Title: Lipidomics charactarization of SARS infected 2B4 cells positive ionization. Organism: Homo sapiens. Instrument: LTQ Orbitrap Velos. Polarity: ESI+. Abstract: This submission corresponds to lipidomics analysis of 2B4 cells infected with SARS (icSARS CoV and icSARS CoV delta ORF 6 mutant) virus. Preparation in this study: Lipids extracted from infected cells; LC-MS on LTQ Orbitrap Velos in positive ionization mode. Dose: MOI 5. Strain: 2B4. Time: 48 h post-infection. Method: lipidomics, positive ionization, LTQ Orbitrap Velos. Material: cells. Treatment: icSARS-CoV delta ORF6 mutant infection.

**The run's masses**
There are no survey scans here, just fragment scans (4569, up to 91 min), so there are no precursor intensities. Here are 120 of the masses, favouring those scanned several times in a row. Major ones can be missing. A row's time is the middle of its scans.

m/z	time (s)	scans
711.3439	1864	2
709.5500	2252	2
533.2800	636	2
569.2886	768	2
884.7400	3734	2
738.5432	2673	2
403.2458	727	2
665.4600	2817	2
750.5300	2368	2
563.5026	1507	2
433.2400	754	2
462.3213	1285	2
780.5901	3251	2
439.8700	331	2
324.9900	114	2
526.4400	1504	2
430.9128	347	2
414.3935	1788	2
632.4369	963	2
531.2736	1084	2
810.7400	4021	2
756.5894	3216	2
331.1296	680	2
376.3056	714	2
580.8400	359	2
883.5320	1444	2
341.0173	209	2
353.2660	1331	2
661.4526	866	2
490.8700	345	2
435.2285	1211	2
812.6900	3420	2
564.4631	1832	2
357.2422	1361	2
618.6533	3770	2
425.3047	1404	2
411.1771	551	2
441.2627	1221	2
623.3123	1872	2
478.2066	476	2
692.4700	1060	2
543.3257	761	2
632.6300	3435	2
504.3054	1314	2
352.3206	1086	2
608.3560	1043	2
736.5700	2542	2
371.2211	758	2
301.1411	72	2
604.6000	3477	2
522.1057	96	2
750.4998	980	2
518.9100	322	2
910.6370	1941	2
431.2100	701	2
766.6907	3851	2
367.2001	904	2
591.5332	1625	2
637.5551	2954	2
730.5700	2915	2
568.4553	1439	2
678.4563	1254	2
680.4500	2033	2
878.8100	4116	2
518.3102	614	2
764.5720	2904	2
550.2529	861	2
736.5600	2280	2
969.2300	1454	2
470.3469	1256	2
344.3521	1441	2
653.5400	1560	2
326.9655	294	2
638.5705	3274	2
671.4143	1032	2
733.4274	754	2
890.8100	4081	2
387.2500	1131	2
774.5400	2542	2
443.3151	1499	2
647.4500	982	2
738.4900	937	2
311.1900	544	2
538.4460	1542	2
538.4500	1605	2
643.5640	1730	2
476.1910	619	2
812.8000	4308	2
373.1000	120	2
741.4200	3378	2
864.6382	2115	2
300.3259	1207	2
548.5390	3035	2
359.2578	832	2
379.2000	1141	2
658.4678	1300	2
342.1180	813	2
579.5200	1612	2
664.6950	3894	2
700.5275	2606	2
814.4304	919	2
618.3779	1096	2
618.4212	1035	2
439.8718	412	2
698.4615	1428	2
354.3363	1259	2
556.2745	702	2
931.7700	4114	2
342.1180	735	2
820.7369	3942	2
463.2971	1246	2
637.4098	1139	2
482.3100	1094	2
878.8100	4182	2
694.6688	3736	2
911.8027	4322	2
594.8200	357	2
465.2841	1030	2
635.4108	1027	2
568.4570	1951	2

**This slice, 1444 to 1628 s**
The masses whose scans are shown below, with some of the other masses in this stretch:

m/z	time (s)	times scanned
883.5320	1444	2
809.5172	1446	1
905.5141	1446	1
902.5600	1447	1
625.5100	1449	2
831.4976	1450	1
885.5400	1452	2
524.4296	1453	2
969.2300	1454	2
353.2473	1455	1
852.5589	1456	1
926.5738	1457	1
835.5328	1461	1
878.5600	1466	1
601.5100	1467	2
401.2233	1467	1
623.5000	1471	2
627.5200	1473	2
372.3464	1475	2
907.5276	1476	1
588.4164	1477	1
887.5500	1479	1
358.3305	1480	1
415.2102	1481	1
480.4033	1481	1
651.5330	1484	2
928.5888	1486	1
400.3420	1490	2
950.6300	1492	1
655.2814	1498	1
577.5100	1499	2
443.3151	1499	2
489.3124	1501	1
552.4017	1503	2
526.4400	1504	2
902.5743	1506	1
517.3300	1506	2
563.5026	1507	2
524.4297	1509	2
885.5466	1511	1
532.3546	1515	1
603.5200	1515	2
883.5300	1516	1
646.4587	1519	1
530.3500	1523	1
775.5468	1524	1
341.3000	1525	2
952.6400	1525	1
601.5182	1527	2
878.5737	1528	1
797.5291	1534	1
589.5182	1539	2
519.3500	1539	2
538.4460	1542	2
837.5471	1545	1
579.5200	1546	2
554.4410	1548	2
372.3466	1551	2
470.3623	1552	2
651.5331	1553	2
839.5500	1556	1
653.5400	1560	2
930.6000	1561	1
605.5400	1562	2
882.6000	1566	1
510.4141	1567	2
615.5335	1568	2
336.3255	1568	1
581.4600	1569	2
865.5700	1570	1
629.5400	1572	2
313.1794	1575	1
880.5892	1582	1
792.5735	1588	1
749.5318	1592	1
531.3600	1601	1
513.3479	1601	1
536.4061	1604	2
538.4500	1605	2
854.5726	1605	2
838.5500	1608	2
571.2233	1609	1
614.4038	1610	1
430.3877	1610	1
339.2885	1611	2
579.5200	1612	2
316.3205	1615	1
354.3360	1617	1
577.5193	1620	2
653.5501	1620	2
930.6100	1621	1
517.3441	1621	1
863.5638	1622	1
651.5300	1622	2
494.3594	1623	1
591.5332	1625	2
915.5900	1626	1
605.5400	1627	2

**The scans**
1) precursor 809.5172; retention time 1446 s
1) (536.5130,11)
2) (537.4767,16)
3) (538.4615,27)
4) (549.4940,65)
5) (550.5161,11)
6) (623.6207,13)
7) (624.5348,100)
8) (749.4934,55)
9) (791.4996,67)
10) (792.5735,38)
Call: Tentatively the lipid PI 32:1 (C41H77O13P, [M+H]+).

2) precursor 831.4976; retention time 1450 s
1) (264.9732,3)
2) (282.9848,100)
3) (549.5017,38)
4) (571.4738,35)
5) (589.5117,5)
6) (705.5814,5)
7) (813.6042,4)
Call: Comes out with scan 1, and together they fit one molecule, C41H77O13P, as [M+H]+ there and [M+Na]+ here. Tentatively the lipid PI 32:1 (C41H77O13P, [M+Na]+). Another ion of the same compound would help confirm this. (p = 0.67).
Assigned peaks: 571.4738 C37H63O4+

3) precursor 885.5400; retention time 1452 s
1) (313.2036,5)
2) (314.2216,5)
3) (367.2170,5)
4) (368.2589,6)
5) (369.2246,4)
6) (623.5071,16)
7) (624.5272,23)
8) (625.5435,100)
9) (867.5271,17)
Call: Tentative composition C47H80O13P+. The selected precursor is its M+2 isotope peak.

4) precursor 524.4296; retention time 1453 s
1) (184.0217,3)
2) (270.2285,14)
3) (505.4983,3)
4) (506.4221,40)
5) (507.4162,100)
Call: Tentative composition C31H58NO5+. This scan alone may not settle the call.

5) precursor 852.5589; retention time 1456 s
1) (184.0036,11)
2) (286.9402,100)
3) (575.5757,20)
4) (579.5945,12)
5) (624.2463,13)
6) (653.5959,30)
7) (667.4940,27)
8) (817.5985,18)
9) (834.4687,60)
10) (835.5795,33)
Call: Tentative composition C43H83NO13P+. This scan alone may not settle the call. Some main peaks are unassigned, so the spectrum may be mixed.

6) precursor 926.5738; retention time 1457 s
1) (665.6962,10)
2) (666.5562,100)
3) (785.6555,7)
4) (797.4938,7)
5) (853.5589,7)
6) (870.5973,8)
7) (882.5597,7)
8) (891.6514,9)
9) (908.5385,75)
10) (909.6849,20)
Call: Tentative composition C49H85NO13P+. This scan alone may not settle the call. (p = 0.72).
Assigned peaks: 666.5562 C40H77NO4P+; 797.4938 C43H74O11P+ (C6H11NO2 lost); 853.5589 C47H82O11P+ (C2H3NO2 lost); 908.5385 C49H81O13P+•

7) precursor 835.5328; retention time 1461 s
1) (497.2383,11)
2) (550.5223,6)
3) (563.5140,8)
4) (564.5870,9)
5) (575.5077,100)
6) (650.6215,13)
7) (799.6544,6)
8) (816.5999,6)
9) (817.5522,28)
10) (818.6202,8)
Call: Tentative composition C43H80O13P+.

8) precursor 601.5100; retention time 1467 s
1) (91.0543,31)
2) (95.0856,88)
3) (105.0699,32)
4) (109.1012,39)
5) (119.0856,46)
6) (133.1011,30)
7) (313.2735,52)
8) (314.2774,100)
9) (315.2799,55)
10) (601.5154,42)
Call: By mass alone: 133.1011 C10H13+, 119.0856 C9H11+, 109.1012 C8H13+, 105.0699 C8H9+, 95.0856 C7H11+, 91.0543 C7H7+.

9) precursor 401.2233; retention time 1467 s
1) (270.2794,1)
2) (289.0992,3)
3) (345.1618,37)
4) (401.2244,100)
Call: Mass differences fit C4H8 to 345.1618. Candidate ion formulas, none certain: C24H34O3P+, score 0.18.

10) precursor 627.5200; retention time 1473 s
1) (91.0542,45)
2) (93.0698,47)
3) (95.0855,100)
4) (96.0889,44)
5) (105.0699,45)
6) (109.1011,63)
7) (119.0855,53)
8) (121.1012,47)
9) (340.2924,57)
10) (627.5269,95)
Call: By mass alone: 121.1012 C9H13+, 119.0855 C9H11+, 109.1011 C8H13+, 105.0699 C8H9+, 95.0855 C7H11+, 93.0698 C7H9+, 91.0542 C7H7+.

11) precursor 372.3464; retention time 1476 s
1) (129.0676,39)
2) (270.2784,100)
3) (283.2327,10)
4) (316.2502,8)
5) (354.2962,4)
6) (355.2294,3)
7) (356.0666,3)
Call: Ion formula C22H46NO3+; adduct and structure open. This scan alone may not settle the call. (p = 0.92).
Assigned peaks: 270.2784 C17H36NO+ (C5H10O2 lost)

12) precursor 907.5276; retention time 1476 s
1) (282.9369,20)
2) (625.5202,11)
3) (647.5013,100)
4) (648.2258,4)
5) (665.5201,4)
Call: C47H81NaO13P+; most likely C47H81O13P as [M+Na]+. No structure assigned. This scan alone may not settle the call. (p = 0.75).
Assigned peaks: 625.5202 C41H69O4+

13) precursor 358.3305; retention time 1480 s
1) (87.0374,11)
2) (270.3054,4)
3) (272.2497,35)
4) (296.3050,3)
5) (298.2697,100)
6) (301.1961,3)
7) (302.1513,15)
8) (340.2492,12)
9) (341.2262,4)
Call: Tentative composition C21H44NO3+. This scan alone may not settle the call. Some main peaks are unassigned, so the spectrum may be mixed.

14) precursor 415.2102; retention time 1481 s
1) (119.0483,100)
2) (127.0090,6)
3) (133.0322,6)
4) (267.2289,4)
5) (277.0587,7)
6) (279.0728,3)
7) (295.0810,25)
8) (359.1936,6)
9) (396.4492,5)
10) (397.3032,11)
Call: Tentative composition C24H31O6+. (p = 0.55).
Assigned peaks: 119.0483 C8H7O+
Possible structures for C24H30O6 [M+H]+ (probability): Cc1cccc(C(=O)OOC(C)(C)CCC(C)(C)OOC(=O)c2cccc(C)c2)c1 0.14; none of these 0.86

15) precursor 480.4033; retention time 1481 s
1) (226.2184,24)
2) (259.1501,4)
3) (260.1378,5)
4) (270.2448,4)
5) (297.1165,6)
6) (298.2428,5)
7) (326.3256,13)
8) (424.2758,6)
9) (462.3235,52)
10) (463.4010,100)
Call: Tentative composition C29H54NO4+. This scan alone may not settle the call. (p = 0.75).
Assigned peaks: 463.4010 C29H53NO3+•

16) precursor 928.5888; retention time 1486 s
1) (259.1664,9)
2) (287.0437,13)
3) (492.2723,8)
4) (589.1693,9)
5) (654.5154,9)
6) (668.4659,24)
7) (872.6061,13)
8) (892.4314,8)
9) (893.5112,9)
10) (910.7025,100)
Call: Tentative composition C49H87NO13P+.

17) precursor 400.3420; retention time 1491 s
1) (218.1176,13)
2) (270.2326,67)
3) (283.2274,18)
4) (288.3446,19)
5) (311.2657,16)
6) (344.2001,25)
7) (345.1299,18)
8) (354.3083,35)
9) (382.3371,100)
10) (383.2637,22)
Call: Tentative composition C23H46NO4+.

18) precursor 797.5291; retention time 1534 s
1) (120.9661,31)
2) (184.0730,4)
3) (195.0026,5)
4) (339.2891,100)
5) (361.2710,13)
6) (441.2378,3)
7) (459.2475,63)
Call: Tentative composition C42H79NaO10P+.
Assigned peaks: 195.0026 C3H9NaO6P+; 339.2891 C21H39O3+; 361.2710 C21H38NaO3+; 459.2475 C21H41NaO7P+

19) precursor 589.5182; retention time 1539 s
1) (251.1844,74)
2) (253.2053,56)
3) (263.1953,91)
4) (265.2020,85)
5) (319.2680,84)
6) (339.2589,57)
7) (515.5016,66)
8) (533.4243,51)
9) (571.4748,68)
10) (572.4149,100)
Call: Ion formula C38H69O4+; adduct and structure open. This scan alone may not settle the call. Some main peaks are unassigned, so the spectrum may be mixed.

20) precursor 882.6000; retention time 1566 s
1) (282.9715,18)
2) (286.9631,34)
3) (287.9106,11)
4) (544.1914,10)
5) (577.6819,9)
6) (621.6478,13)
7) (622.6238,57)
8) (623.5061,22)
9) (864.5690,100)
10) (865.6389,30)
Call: Tentative composition C52H85NO8P+.

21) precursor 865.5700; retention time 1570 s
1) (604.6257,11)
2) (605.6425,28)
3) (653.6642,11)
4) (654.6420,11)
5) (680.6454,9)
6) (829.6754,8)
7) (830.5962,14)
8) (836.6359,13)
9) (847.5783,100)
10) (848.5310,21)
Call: Tentative composition C45H84O13P+. The selected precursor is its M+2 isotope peak.

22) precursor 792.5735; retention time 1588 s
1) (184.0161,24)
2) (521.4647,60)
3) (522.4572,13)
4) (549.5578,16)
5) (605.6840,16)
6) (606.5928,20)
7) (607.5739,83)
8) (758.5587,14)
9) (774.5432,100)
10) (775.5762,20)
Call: Lipid PS 36:0 (C42H82NO10P, [M+H]+); chains and positions are not fixed.

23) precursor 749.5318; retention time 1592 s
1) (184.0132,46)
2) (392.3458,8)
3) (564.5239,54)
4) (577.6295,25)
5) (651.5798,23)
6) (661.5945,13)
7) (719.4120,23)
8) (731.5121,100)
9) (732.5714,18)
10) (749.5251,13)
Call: Tentative composition C40H78O10P+. Another ion of the same compound would help confirm this.

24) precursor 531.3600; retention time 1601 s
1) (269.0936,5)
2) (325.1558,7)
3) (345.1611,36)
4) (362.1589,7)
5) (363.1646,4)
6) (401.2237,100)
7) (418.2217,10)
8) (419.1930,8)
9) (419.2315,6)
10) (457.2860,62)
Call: Tentative composition C32H52O4P+. Another ion of the same compound would help confirm this. (p = 0.58).
Assigned peaks: 269.0936 C13H18O4P+; 325.1558 C17H26O4P+; 345.1611 C20H26O3P+ (C12H26O lost); 401.2237 C24H34O3P+ (C8H18O lost); 457.2860 C28H42O3P+ (C4H10O lost)

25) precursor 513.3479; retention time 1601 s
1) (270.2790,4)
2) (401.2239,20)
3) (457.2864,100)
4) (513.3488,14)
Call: Tentative composition C32H50O3P+. (p = 0.72).
Assigned peaks: 401.2239 C24H34O3P+ (C8H16 lost); 457.2864 C28H42O3P+ (C4H8 lost); 513.3488 C32H50O3P+ precursor
Possible structures for C32H49O3P [M+H]+ (probability): CC(C)COp1oc2c(C(C)(C)C)cc(C(C)(C)C)cc2c2cc(C(C)(C)C)cc(C(C)(C)C)c2o1 0.12; CCCCOp1oc2c(C(C)(C)C)cc(C(C)(C)C)cc2c2cc(C(C)(C)C)cc(C(C)(C)C)c2o1 (in silico) 0.08; CC(C)COp1oc2c(CC(C)C)cc(CC(C)C)cc2c2cc(CC(C)C)cc(CC(C)C)c2o1 0.04; none of these 0.76

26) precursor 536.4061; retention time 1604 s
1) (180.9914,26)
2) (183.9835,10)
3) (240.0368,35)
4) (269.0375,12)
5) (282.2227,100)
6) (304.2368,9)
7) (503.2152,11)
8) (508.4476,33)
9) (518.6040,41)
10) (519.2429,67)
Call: Ion formula C28H59NO6P+; adduct and structure open. This scan alone may not settle the call.

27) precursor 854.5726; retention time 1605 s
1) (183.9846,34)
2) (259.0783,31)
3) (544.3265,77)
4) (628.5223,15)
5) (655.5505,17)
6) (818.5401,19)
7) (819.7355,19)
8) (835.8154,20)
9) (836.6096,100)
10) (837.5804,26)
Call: Tentative composition C43H85NO13P+.

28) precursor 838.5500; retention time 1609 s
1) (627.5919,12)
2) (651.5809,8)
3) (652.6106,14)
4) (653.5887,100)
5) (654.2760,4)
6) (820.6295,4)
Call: Tentatively the lipid PS 40:6 (C46H78NO10P, [M+H]+). The selected precursor is its M+2 isotope peak. (p = 0.68)

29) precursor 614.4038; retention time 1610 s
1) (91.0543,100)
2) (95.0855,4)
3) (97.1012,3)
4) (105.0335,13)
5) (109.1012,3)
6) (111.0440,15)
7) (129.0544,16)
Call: C36H56NO7+; most likely C36H52O7 as [M+NH4]+. No structure assigned. (p = 0.87).
Assigned peaks: 91.0543 C7H7+; 95.0855 C7H11+; 105.0335 C7H5O+; 111.0440 C6H7O2+; 129.0544 C6H9O3+

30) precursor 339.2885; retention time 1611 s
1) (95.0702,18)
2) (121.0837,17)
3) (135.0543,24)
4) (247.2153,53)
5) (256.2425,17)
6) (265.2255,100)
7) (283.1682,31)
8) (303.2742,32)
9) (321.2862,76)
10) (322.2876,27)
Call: Ion formula C21H39O3+; adduct and structure open. This scan alone may not settle the call. Some main peaks are unassigned, so the spectrum may be mixed.

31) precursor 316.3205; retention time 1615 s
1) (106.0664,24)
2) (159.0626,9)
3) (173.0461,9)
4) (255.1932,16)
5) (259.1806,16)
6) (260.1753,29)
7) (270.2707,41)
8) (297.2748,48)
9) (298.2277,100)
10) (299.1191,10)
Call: Tentative composition C19H42NO2+. Some main peaks are unassigned, so the spectrum may be mixed.

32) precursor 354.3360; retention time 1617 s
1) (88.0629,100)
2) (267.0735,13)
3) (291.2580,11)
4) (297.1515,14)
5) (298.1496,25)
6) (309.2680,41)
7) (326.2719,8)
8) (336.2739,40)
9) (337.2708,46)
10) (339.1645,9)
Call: Tentative composition C22H44NO2+. This scan alone may not settle the call. Some main peaks are unassigned, so the spectrum may be mixed.

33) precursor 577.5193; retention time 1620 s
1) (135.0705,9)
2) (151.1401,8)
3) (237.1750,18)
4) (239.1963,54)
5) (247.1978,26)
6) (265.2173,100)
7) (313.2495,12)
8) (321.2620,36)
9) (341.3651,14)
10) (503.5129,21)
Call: Tentative composition C37H69O4+. This scan alone may not settle the call.

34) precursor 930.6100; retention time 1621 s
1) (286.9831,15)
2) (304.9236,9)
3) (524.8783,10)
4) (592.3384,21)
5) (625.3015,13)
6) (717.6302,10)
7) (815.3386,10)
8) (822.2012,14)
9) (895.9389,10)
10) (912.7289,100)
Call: Tentative composition C49H89NO13P+. This scan alone may not settle the call. Some main peaks are unassigned, so the spectrum may be mixed.

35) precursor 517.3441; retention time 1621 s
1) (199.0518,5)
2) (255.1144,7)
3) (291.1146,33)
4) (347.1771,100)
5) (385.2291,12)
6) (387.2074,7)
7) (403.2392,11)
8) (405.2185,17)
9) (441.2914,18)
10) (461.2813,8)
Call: Tentative composition C31H50O4P+. (p = 0.55).
Assigned peaks: 199.0518 C9H12O3P+; 255.1144 C13H20O3P+; 291.1146 C16H20O3P+; 347.1771 C20H28O3P+ (C11H22O lost); 387.2074 C23H32O3P+ (C8H18O lost); 403.2392 C24H36O3P+ (C7H14O lost); 405.2185 C23H34O4P+ (C8H16 lost); 461.2813 C27H42O4P+ (C4H8 lost)

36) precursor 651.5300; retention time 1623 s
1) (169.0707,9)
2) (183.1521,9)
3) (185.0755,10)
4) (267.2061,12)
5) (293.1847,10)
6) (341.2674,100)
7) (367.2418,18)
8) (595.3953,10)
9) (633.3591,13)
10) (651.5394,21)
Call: C43H71O4+; most likely C43H72O5 as [M+H-H2O]+. No structure assigned. (p = 0.88). Likely class: Glycerolipids. This scan alone may not settle the call.
Assigned peaks: 341.2674 C20H37O4+; 651.5394 C43H71O4+ precursor

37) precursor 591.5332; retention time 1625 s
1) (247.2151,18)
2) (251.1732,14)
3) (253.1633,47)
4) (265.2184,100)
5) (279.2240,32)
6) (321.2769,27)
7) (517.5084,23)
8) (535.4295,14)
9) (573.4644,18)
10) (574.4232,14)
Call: Ion formula C38H71O4+; adduct and structure open. This scan alone may not settle the call.

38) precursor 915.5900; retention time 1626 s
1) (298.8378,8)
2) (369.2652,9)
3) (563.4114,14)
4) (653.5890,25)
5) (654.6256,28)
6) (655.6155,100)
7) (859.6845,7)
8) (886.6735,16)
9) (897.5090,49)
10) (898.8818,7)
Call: Likely the lipid PI 40:4 (C49H87O13P, [M+H]+). This scan alone may not settle the call. (p = 0.70).
Assigned peaks: 369.2652 C21H37O5+; 653.5890 C44H77O3+

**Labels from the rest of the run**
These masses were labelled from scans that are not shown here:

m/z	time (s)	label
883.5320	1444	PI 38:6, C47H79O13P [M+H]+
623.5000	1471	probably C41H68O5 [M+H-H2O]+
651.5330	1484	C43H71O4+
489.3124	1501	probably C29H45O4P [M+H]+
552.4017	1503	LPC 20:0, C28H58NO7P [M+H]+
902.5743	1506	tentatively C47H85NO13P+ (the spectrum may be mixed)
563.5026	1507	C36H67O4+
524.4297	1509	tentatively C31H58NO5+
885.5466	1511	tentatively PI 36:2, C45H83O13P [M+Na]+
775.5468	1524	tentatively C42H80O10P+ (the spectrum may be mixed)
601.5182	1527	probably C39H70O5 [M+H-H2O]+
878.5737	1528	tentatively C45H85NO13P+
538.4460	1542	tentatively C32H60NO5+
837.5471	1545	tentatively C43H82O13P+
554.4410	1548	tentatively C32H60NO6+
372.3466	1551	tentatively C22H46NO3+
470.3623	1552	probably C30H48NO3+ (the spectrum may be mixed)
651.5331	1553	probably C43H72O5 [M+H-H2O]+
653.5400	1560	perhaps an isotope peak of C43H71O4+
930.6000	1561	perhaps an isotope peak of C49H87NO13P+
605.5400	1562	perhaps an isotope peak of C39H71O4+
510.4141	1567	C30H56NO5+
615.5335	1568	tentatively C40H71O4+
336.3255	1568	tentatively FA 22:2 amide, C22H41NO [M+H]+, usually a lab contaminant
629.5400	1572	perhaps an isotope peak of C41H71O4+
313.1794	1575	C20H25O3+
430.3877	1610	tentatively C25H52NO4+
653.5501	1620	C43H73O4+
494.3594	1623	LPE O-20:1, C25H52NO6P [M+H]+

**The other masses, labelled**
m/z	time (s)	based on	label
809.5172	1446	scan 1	tentatively PI 32:1, C41H77O13P [M+H]+
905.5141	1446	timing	probably [M+Na]+ of the molecule that gives 883.5320 (PI 38:6)
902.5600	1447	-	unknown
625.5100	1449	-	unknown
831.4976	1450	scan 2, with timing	probably [M+Na]+ of the molecule that gives 809.5172 (tentatively PI 32:1)
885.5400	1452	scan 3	perhaps an isotope peak of C47H80O13P+
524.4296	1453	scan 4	tentatively C31H58NO5+
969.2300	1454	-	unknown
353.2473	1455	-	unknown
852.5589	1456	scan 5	tentatively C43H83NO13P+ (the spectrum may be mixed)
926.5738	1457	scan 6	tentatively C49H85NO13P+
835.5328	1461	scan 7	tentatively C43H80O13P+
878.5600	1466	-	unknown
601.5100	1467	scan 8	unknown
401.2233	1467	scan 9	unknown
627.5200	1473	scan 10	unknown
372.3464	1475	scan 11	probably C22H46NO3+
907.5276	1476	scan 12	probably C47H81O13P [M+Na]+
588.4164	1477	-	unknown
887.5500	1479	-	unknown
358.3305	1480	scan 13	tentatively C21H44NO3+ (the spectrum may be mixed)
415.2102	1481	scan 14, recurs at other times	tentatively C24H31O6+ (perhaps background, or a peak's tail)
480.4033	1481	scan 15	tentatively C29H54NO4+
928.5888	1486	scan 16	tentatively C49H87NO13P+
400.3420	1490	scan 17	tentatively C23H46NO4+
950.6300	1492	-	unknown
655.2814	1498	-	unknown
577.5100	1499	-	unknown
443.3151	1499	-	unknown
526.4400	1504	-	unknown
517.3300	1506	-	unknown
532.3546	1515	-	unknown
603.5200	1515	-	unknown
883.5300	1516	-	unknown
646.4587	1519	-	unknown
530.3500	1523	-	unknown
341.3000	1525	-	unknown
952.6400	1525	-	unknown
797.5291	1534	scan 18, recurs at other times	tentatively C42H79NaO10P+ (perhaps background, or a peak's tail)
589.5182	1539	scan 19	probably C38H69O4+ (the spectrum may be mixed)
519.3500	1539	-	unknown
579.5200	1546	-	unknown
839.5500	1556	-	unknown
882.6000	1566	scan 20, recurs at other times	tentatively C52H85NO8P+ (perhaps background, or a peak's tail)
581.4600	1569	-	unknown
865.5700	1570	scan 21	perhaps an isotope peak of C45H84O13P+
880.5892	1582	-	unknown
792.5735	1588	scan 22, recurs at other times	likely PS 36:0, C42H82NO10P [M+H]+ (perhaps background, or a peak's tail)
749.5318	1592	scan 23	tentatively C40H78O10P+
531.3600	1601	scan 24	tentatively C32H52O4P+
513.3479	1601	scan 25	tentatively C32H50O3P+
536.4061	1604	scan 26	probably C28H59NO6P+
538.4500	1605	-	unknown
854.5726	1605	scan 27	tentatively C43H85NO13P+
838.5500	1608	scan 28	perhaps an isotope peak of C46H79NO10P+
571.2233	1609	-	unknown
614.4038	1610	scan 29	probably C36H52O7 [M+NH4]+
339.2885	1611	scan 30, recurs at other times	probably C21H39O3+ (the spectrum may be mixed) (perhaps background, or a peak's tail)
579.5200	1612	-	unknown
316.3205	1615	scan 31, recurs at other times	tentatively C19H42NO2+ (the spectrum may be mixed) (perhaps background, or a peak's tail)
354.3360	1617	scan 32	tentatively C22H44NO2+ (the spectrum may be mixed)
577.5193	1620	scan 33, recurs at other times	tentatively C37H69O4+ (perhaps background, or a peak's tail)
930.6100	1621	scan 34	tentatively C49H89NO13P+ (the spectrum may be mixed)
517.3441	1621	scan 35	tentatively C31H50O4P+
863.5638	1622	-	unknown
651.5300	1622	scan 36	probably C43H72O5 [M+H-H2O]+
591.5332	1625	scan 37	probably C38H71O4+
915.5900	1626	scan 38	likely PI 40:4, C49H87O13P [M+H]+
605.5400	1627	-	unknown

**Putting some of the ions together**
- At 1444 s, 2 masses probably come from one molecule, PI 38:6 (C47H79O13P): 883.5320 [M+H]+ and 905.5141 [M+Na]+.
- At 1446 s, 2 masses probably come from one molecule, tentatively PI 32:1 (C41H77O13P): 809.5172 [M+H]+ and 831.4976 [M+Na]+.